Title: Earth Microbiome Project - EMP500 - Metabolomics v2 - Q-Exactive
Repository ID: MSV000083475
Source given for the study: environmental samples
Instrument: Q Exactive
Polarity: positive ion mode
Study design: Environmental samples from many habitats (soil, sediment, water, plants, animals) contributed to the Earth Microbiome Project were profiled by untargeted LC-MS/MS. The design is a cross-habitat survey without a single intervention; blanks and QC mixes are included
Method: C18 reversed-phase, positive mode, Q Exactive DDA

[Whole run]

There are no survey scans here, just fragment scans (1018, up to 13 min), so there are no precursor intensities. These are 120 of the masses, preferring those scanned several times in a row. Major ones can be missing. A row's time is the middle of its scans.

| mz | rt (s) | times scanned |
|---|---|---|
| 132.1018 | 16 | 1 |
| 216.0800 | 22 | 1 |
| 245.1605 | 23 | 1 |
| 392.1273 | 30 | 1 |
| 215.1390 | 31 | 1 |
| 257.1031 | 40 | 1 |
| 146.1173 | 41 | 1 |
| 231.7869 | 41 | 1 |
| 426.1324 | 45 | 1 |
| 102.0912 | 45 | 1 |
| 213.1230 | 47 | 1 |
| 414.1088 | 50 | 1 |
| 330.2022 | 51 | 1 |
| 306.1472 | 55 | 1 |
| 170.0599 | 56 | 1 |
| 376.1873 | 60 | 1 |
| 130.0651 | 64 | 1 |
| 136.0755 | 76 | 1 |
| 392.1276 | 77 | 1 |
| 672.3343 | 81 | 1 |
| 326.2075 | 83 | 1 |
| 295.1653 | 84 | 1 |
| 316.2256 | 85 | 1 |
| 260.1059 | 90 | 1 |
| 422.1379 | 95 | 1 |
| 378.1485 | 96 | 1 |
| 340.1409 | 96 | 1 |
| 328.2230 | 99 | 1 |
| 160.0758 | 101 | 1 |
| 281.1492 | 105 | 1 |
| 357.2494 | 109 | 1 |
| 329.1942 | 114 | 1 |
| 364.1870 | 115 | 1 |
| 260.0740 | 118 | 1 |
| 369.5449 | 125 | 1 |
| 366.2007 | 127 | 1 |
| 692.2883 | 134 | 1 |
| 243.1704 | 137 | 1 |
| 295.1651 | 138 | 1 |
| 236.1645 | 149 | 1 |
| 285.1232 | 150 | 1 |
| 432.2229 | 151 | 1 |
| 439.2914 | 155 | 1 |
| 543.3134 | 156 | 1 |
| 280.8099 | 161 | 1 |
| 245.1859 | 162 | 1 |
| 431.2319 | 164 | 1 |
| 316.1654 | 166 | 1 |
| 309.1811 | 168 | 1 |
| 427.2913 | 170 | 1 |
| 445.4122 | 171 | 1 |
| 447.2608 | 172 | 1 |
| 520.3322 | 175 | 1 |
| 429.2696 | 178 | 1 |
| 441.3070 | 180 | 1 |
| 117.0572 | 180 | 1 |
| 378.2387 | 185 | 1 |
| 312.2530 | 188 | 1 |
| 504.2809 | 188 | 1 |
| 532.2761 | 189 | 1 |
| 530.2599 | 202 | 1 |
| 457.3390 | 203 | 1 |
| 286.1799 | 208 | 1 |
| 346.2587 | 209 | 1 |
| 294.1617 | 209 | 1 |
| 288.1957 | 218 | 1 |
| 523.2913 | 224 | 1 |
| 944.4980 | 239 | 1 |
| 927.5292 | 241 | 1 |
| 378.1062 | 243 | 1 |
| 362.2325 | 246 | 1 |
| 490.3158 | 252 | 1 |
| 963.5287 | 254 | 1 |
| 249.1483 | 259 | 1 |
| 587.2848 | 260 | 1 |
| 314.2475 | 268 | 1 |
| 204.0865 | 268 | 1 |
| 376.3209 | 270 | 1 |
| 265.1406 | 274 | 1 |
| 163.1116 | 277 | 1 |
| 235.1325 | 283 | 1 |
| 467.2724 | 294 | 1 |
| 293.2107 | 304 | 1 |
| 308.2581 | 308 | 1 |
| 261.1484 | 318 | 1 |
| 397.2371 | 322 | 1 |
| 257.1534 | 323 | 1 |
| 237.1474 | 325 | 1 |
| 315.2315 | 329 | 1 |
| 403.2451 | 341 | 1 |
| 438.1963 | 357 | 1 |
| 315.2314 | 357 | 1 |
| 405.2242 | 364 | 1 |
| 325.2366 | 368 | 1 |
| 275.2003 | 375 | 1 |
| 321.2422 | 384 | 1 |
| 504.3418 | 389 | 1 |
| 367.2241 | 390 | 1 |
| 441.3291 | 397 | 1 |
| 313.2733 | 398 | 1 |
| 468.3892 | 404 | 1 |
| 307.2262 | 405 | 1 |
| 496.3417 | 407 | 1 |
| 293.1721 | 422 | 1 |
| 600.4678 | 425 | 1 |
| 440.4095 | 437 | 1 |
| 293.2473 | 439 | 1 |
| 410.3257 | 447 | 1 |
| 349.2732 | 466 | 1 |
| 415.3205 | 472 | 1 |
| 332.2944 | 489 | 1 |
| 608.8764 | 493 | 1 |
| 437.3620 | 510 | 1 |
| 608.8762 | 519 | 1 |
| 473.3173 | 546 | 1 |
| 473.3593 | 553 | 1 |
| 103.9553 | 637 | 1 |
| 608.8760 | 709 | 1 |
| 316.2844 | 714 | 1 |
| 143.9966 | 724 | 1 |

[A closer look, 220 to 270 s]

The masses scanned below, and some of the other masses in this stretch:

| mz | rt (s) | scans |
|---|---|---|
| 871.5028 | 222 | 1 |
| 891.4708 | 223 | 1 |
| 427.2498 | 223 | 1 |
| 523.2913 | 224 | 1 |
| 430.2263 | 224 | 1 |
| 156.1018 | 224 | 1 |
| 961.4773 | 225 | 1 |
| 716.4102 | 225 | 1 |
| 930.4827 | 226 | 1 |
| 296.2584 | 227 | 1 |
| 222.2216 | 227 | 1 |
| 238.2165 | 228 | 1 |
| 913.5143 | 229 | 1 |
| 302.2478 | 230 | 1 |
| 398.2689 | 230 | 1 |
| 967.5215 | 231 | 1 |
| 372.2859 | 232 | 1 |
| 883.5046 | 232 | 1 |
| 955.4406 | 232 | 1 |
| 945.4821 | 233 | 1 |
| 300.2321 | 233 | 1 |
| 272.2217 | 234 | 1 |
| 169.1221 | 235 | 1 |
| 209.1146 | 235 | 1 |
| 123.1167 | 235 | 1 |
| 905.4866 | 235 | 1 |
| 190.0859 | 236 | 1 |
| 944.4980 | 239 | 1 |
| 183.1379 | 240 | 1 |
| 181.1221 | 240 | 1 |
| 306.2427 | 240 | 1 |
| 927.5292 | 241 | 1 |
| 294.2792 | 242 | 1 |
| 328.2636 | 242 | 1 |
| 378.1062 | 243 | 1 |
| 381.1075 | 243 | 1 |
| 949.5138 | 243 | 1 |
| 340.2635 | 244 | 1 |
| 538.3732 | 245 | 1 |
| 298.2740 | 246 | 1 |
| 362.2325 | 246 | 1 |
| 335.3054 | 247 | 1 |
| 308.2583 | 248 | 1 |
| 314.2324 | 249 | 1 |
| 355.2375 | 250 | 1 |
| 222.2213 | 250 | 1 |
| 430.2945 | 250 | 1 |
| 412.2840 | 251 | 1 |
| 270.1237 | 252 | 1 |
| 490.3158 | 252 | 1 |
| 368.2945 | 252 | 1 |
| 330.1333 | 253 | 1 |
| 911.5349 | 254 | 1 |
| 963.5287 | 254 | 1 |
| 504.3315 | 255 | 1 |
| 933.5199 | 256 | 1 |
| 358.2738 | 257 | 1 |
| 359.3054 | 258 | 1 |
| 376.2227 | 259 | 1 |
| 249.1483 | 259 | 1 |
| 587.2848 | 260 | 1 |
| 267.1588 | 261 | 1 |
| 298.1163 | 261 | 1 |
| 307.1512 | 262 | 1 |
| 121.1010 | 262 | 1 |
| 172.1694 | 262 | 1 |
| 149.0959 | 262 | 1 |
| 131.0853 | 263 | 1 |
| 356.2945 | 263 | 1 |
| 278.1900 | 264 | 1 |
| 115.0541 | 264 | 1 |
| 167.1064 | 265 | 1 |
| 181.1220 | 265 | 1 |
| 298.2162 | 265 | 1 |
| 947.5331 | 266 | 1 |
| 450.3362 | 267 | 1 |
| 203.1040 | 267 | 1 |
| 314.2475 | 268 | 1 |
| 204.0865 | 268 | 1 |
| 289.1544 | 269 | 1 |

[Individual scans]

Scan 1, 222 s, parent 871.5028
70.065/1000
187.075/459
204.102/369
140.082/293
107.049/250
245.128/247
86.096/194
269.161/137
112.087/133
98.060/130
By mass alone: 140.082 C6H10N3O+, 112.087 C5H10N3+, 107.049 C7H7O+, 86.096 C5H12N+, 70.065 C4H8N+.

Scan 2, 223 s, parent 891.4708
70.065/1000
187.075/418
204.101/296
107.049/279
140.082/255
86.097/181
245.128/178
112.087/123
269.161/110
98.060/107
By mass alone: 140.082 C6H10N3O+, 112.087 C5H10N3+, 107.049 C7H7O+, 86.097 C5H12N+, 70.065 C4H8N+.

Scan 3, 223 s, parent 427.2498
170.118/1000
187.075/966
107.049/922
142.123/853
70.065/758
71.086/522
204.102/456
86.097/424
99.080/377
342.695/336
By mass alone: 170.118 C9H16NO2+, 142.123 C8H16NO+, 107.049 C7H7O+, 71.086 C5H11+, 70.065 C4H8N+.

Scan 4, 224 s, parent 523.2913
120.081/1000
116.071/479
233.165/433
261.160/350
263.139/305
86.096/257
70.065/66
Fragment formulas: 120.081 C8H10N+, 116.071 C5H10NO2+. Best ion formula, uncertain: C29H39N4O5+. Estimated probability 0.65.

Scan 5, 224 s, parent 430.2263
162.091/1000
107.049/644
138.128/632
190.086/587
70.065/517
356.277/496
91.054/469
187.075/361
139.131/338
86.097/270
By mass alone: 138.128 C9H16N+, 107.049 C7H7O+, 91.054 C7H7+, 86.097 C5H12N+, 70.065 C4H8N+.

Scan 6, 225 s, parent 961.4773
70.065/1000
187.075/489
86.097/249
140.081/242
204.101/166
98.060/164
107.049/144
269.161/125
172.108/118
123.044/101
By mass alone: 140.081 C6H10N3O+, 107.049 C7H7O+, 98.060 C5H8NO+, 86.097 C5H12N+, 70.065 C4H8N+.

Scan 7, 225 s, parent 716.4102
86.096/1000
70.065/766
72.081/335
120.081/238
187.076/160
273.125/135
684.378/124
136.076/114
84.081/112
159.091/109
By mass alone: 136.076 C8H10NO+, 120.081 C8H10N+, 86.096 C5H12N+, 72.081 C4H10N+, 70.065 C4H8N+.

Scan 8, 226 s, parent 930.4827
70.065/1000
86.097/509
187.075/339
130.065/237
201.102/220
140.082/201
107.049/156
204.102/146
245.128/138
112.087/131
Peaks explained: 187.075 C12H11O2+, 86.097 C5H12N+, 70.065 C4H8N+. Best ion formula, uncertain: C46H64N11O10+. Estimated probability 0.53.

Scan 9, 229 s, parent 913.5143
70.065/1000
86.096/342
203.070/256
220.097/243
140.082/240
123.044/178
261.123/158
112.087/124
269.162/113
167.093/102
By mass alone: 140.082 C6H10N3O+, 123.044 C7H7O2+, 112.087 C5H10N3+, 86.096 C5H12N+, 70.065 C4H8N+.

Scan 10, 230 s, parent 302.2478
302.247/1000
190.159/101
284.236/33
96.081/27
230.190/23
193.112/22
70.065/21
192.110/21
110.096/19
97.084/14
Losses from the precursor: H2O to 284.236. Peaks explained: 284.236 C20H30N+, 230.190 C16H24N+, 190.159 C13H20N+, 96.081 C6H10N+. C20H32NO+; most likely C20H31NO as [M+H]+. No structure assigned. Estimated probability 0.85.
Ranked candidates for C20H31NO [M+H]+: CC12CCC3C(CCC4CC(O)CCC43C)C1CCC2C#N, p=0.39; CCc1cc(C)cc(CC)c1C1(O)CC2CCCC(C1)N2C, p=0.07; CC12CCC3C(CCC4(C)C(C#N)CCC34)C1CCC(O)C2, p=0.04; something else, p=0.50

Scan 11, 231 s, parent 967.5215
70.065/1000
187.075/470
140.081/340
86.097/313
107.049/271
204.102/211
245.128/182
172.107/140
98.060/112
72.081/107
By mass alone: 140.081 C6H10N3O+, 107.049 C7H7O+, 98.060 C5H8NO+, 86.097 C5H12N+, 70.065 C4H8N+.

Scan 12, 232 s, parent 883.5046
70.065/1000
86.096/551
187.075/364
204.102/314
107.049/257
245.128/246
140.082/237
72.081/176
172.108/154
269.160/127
C46H68N8NaO8+; most likely C23H34N4O4 as [2M+Na]+. No structure assigned. Another ion of the same compound would help confirm this. Estimated probability 0.85.

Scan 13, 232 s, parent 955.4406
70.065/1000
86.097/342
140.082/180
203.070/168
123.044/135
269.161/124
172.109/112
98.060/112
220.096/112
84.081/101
By mass alone: 140.082 C6H10N3O+, 123.044 C7H7O2+, 98.060 C5H8NO+, 86.097 C5H12N+, 70.065 C4H8N+.

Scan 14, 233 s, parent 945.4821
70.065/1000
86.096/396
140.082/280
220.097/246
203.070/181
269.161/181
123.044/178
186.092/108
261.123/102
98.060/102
By mass alone: 140.082 C6H10N3O+, 123.044 C7H7O2+, 98.060 C5H8NO+, 86.096 C5H12N+, 70.065 C4H8N+.

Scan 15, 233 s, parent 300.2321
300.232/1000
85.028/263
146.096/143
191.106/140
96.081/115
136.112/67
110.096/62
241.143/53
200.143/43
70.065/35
Ion formula C20H30NO+; adduct and structure open. This scan alone may not settle the call. Estimated probability 0.92.

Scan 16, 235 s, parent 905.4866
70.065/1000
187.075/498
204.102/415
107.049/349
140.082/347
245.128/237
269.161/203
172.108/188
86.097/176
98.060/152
By mass alone: 172.108 C7H14N3O2+, 140.082 C6H10N3O+, 107.049 C7H7O+, 86.097 C5H12N+, 70.065 C4H8N+.

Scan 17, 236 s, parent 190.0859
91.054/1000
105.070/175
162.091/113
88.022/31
Losses from the precursor: CO to 162.091. Assigned ions: 105.070 C8H9+, 91.054 C7H7+. C11H12NO2+; most likely C11H11NO2 as [M+H]+. No structure assigned. Estimated probability 0.90.

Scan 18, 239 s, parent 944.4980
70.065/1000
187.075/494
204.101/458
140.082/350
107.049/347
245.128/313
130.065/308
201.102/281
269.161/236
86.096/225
By mass alone: 140.082 C6H10N3O+, 130.065 C9H8N+, 107.049 C7H7O+, 86.096 C5H12N+, 70.065 C4H8N+.

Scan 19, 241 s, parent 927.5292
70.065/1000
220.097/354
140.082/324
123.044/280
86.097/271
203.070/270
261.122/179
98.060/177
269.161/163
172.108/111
By mass alone: 140.082 C6H10N3O+, 123.044 C7H7O2+, 98.060 C5H8NO+, 86.097 C5H12N+, 70.065 C4H8N+.

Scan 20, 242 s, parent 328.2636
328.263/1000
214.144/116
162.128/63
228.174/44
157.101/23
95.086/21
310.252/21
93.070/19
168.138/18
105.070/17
Losses from the precursor: H2O to 310.252. Fragment formulas: 228.174 C16H22N+, 162.128 C11H16N+, 157.101 C12H13+. Best ion formula, uncertain: C22H34NO+. Estimated probability 0.53.

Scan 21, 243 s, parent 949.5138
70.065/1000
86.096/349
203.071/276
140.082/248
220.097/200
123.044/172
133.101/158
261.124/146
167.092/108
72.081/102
By mass alone: 140.082 C6H10N3O+, 133.101 C10H13+, 123.044 C7H7O2+, 86.096 C5H12N+, 70.065 C4H8N+.

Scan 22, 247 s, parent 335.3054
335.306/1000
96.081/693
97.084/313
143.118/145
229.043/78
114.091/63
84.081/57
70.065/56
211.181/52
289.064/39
Best ion formula, uncertain: C21H39N2O+. Another ion of the same compound would help confirm this. Estimated probability 0.63.

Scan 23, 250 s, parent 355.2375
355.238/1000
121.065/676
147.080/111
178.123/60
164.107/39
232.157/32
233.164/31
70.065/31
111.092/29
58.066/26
Fragment formulas: 233.164 C14H21N2O+, 178.123 C11H16NO+, 164.107 C10H14NO+, 147.080 C10H11O+, 121.065 C8H9O+, 70.065 C4H8N+. C22H31N2O2+; most likely C22H30N2O2 as [M+H]+. No structure assigned. Estimated probability 0.96.

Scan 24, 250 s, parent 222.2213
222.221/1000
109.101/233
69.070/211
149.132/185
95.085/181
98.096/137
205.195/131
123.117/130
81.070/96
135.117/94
Fragment formulas: 205.195 C15H25+, 149.132 C11H17+, 109.101 C8H13+, 98.096 C6H12N+, 95.085 C7H11+, 69.070 C5H9+. C15H28N+; most likely C15H27N as [M+H]+. No structure assigned. Estimated probability 0.82.

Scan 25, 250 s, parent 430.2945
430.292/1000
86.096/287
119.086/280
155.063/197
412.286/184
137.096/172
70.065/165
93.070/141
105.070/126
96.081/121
By mass alone: 137.096 C9H13O+, 119.086 C9H11+, 93.070 C7H9+, 86.096 C5H12N+, 70.065 C4H8N+.

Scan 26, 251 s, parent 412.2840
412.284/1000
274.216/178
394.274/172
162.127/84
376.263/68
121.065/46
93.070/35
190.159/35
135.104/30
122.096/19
Ion formula C26H38NO3+; adduct and structure open. Estimated probability 0.99.

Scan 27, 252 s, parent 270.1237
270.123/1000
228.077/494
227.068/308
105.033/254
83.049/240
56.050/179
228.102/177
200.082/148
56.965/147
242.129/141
Losses from the precursor: CO to 242.129, C3H6 to 228.077. Ranked ion formulas (unconfirmed): C15H16N3O2+ 0.66. If right, neutral C15H15N3O2, [M+H]+. Under C15H16N3O2+: fragments: 228.077 C12H10N3O2+, 105.033 C7H5O+, 83.049 C5H7O+, 56.050 C3H6N+.

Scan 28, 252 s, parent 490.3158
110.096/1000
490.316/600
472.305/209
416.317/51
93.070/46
Peaks explained: 472.305 C28H42NO5+, 110.096 C7H12N+. Ion formula C28H44NO6+; adduct and structure open. Estimated probability 1.00.

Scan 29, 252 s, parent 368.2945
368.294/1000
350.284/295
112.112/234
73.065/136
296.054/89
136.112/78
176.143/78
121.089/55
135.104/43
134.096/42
Assigned ions: 350.284 C25H36N+, 136.112 C9H14N+, 112.112 C7H14N+, 73.065 C4H9O+. Best ion formula, uncertain: C25H38NO+. Estimated probability 0.69.

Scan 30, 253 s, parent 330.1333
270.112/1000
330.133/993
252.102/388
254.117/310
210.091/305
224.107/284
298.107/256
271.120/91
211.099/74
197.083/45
Assigned ions: 270.112 C16H16NO3+, 254.117 C16H16NO2+, 252.102 C16H14NO2+. Ion formula C18H20NO5+; adduct and structure open. Estimated probability 0.99.

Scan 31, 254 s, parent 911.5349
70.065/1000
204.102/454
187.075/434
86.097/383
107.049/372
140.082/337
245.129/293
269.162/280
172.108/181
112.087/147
Peaks explained: 204.102 C12H14NO2+, 187.075 C12H11O2+, 140.082 C6H10N3O+, 107.049 C7H7O+, 86.097 C5H12N+, 70.065 C4H8N+. Best ion formula, uncertain: C45H71N10O10+. Estimated probability 0.57.

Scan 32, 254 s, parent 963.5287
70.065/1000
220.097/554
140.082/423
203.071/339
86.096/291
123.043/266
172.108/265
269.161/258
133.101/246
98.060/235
By mass alone: 172.108 C7H14N3O2+, 140.082 C6H10N3O+, 123.043 C7H7O2+, 86.096 C5H12N+, 70.065 C4H8N+.

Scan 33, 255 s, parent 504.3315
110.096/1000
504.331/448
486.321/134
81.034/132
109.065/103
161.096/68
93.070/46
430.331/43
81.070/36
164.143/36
Fragments: 486.321 C29H44NO5+, 161.096 C11H13O+, 110.096 C7H12N+, 109.065 C7H9O+, 93.070 C7H9+, 81.034 C5H5O+. Ion formula C29H46NO6+; adduct and structure open. Estimated probability 1.00.

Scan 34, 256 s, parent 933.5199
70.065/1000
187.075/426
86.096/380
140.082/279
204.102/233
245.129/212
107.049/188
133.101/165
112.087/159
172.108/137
By mass alone: 140.082 C6H10N3O+, 133.101 C10H13+, 107.049 C7H7O+, 86.096 C5H12N+, 70.065 C4H8N+.

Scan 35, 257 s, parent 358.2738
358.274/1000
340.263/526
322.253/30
Assigned product ions: 340.263 C23H34NO+, 322.253 C23H32N+. Ion formula C23H36NO2+; adduct and structure open. Estimated probability 1.00.

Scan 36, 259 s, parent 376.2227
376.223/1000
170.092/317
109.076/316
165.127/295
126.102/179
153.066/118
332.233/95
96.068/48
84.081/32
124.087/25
Fragment formulas: 170.092 C7H12N3O2+, 165.127 C11H17O+, 109.076 C6H9N2+. C20H30N3O4+; most likely C20H29N3O4 as [M+H]+. No structure assigned. Estimated probability 0.77.
Ranked candidates for C20H29N3O4 [M+H]+: CCCCCc1cc(C)c(CCC(=O)NC(Cc2cncn2C)C(=O)O)o1 (in silico), p=0.14; CCCCc1oc(CCC(=O)NC(Cc2cncn2C)C(=O)O)c(C)c1C (in silico), p=0.05; something else, p=0.81

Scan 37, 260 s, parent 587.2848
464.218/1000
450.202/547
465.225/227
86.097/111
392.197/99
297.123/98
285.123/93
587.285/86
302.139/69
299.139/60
Fragments: 464.218 C26H30N3O5+, 450.202 C25H28N3O5+, 86.097 C5H12N+. C33H39N4O6+; most likely C33H38N4O6 as [M+H]+. No structure assigned. Estimated probability 0.95.

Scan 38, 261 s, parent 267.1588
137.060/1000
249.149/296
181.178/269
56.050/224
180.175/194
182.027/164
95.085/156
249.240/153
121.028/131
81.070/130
Ion formula C15H23O4+; adduct and structure open. Estimated probability 0.98.

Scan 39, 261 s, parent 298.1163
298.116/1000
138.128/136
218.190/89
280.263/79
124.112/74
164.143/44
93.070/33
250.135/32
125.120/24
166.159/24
Fragments: 218.190 C15H24N+, 138.128 C9H16N+. C15H25BrN+; most likely C15H24BrN as [M+H]+. No structure assigned. Estimated probability 0.74.
Ranked candidates for C15H24BrN [M+H]+: C=C(CBr)CC(C)C=C(C=CC)N1CCCC1, p=0.48; C=C1C(=CC)C(C)CC2(N)CC1CC(C)(Br)C2, p=0.03; something else, p=0.49

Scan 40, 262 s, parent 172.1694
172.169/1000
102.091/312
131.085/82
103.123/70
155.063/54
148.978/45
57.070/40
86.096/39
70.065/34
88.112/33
Assigned product ions: 102.091 C5H12NO+, 86.096 C5H12N+, 70.065 C4H8N+, 57.070 C4H9+. C10H22NO+; most likely C10H21NO as [M+H]+. No structure assigned. Estimated probability 0.93.

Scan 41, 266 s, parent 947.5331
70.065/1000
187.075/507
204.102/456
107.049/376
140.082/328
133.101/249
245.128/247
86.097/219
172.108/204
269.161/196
By mass alone: 140.082 C6H10N3O+, 133.101 C10H13+, 107.049 C7H7O+, 86.097 C5H12N+, 70.065 C4H8N+.

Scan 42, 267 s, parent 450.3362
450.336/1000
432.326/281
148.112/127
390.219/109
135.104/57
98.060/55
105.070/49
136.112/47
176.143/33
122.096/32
Losses from the precursor: H2O to 432.326. Assigned ions: 432.326 C30H42NO+, 148.112 C10H14N+. Best ion formula, uncertain: C30H44NO2+. Estimated probability 0.76.

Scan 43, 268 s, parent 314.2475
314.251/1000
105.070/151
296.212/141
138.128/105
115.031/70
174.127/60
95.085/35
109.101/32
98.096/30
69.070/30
By mass alone: 174.127 C12H16N+, 138.128 C9H16N+, 109.101 C8H13+, 105.070 C8H9+, 95.085 C7H11+.

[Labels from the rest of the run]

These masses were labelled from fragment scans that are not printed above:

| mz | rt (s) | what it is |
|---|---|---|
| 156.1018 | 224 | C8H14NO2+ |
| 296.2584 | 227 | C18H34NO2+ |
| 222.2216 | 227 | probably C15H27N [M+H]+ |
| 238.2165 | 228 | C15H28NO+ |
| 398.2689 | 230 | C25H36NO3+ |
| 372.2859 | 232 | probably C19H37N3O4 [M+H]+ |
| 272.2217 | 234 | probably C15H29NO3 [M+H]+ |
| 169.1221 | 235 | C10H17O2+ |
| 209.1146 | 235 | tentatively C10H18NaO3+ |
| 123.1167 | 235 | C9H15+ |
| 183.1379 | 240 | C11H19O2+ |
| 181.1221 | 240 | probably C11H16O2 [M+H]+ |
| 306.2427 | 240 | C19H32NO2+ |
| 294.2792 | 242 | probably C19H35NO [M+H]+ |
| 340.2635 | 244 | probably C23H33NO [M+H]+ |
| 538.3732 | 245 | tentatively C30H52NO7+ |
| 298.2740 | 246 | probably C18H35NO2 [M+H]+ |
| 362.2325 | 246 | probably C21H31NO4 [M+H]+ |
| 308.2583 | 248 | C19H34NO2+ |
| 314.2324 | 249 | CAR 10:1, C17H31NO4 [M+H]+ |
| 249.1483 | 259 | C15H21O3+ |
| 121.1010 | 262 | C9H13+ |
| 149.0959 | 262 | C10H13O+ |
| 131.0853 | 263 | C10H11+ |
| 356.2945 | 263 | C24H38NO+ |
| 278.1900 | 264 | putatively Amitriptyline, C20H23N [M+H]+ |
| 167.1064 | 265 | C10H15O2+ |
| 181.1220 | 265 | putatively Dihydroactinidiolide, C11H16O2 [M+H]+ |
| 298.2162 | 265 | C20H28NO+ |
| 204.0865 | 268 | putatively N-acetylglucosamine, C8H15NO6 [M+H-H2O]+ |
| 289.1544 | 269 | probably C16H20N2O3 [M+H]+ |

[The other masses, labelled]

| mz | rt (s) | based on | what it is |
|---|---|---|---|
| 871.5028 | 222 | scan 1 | no label |
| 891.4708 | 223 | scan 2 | no label |
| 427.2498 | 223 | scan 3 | no label |
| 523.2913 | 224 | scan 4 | tentatively C29H39N4O5+ |
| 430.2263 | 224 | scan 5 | no label |
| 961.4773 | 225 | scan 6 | no label |
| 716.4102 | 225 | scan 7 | no label |
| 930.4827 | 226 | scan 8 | tentatively C46H64N11O10+ |
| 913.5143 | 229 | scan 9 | no label |
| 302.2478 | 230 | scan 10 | probably C20H31NO [M+H]+ |
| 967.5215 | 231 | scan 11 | no label |
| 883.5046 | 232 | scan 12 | probably C23H34N4O4 [2M+Na]+ |
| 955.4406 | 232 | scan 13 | no label |
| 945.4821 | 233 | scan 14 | no label |
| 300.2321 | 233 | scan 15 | probably C20H30NO+ |
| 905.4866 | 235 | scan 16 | no label |
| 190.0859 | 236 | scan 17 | probably C11H11NO2 [M+H]+ |
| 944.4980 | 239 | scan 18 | no label |
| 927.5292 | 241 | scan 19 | no label |
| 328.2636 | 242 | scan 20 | tentatively C22H34NO+ |
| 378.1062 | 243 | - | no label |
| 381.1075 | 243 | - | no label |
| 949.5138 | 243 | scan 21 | no label |
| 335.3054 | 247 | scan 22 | tentatively C21H39N2O+ |
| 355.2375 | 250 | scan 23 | probably C22H30N2O2 [M+H]+ |
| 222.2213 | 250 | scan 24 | probably C15H27N [M+H]+ |
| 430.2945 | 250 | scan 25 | no label |
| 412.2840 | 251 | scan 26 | C26H38NO3+ |
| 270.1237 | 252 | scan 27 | no label |
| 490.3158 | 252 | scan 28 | C28H44NO6+ |
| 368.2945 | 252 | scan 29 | tentatively C25H38NO+ |
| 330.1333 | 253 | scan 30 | C18H20NO5+ |
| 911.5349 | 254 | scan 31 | tentatively C45H71N10O10+ |
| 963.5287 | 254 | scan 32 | no label |
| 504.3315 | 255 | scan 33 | C29H46NO6+ |
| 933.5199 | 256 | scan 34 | no label |
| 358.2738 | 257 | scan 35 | C23H36NO2+ |
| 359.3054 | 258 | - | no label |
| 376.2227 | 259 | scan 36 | probably C20H29N3O4 [M+H]+ |
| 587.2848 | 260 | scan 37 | probably C33H38N4O6 [M+H]+ |
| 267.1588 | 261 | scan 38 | C15H23O4+ |
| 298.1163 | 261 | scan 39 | probably C15H24BrN [M+H]+ |
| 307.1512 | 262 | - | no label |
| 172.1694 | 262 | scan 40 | probably C10H21NO [M+H]+ |
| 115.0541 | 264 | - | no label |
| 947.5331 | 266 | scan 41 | no label |
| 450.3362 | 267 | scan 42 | tentatively C30H44NO2+ |
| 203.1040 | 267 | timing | probably [M+Na]+ of the molecule that gives 181.1220 (putatively Dihydroactinidiolide) |
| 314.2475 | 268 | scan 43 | no label |

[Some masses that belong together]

- At 265 s, 2 masses probably come from one molecule, putatively Dihydroactinidiolide (C11H16O2): 181.1220 [M+H]+ and 203.1040 [M+Na]+.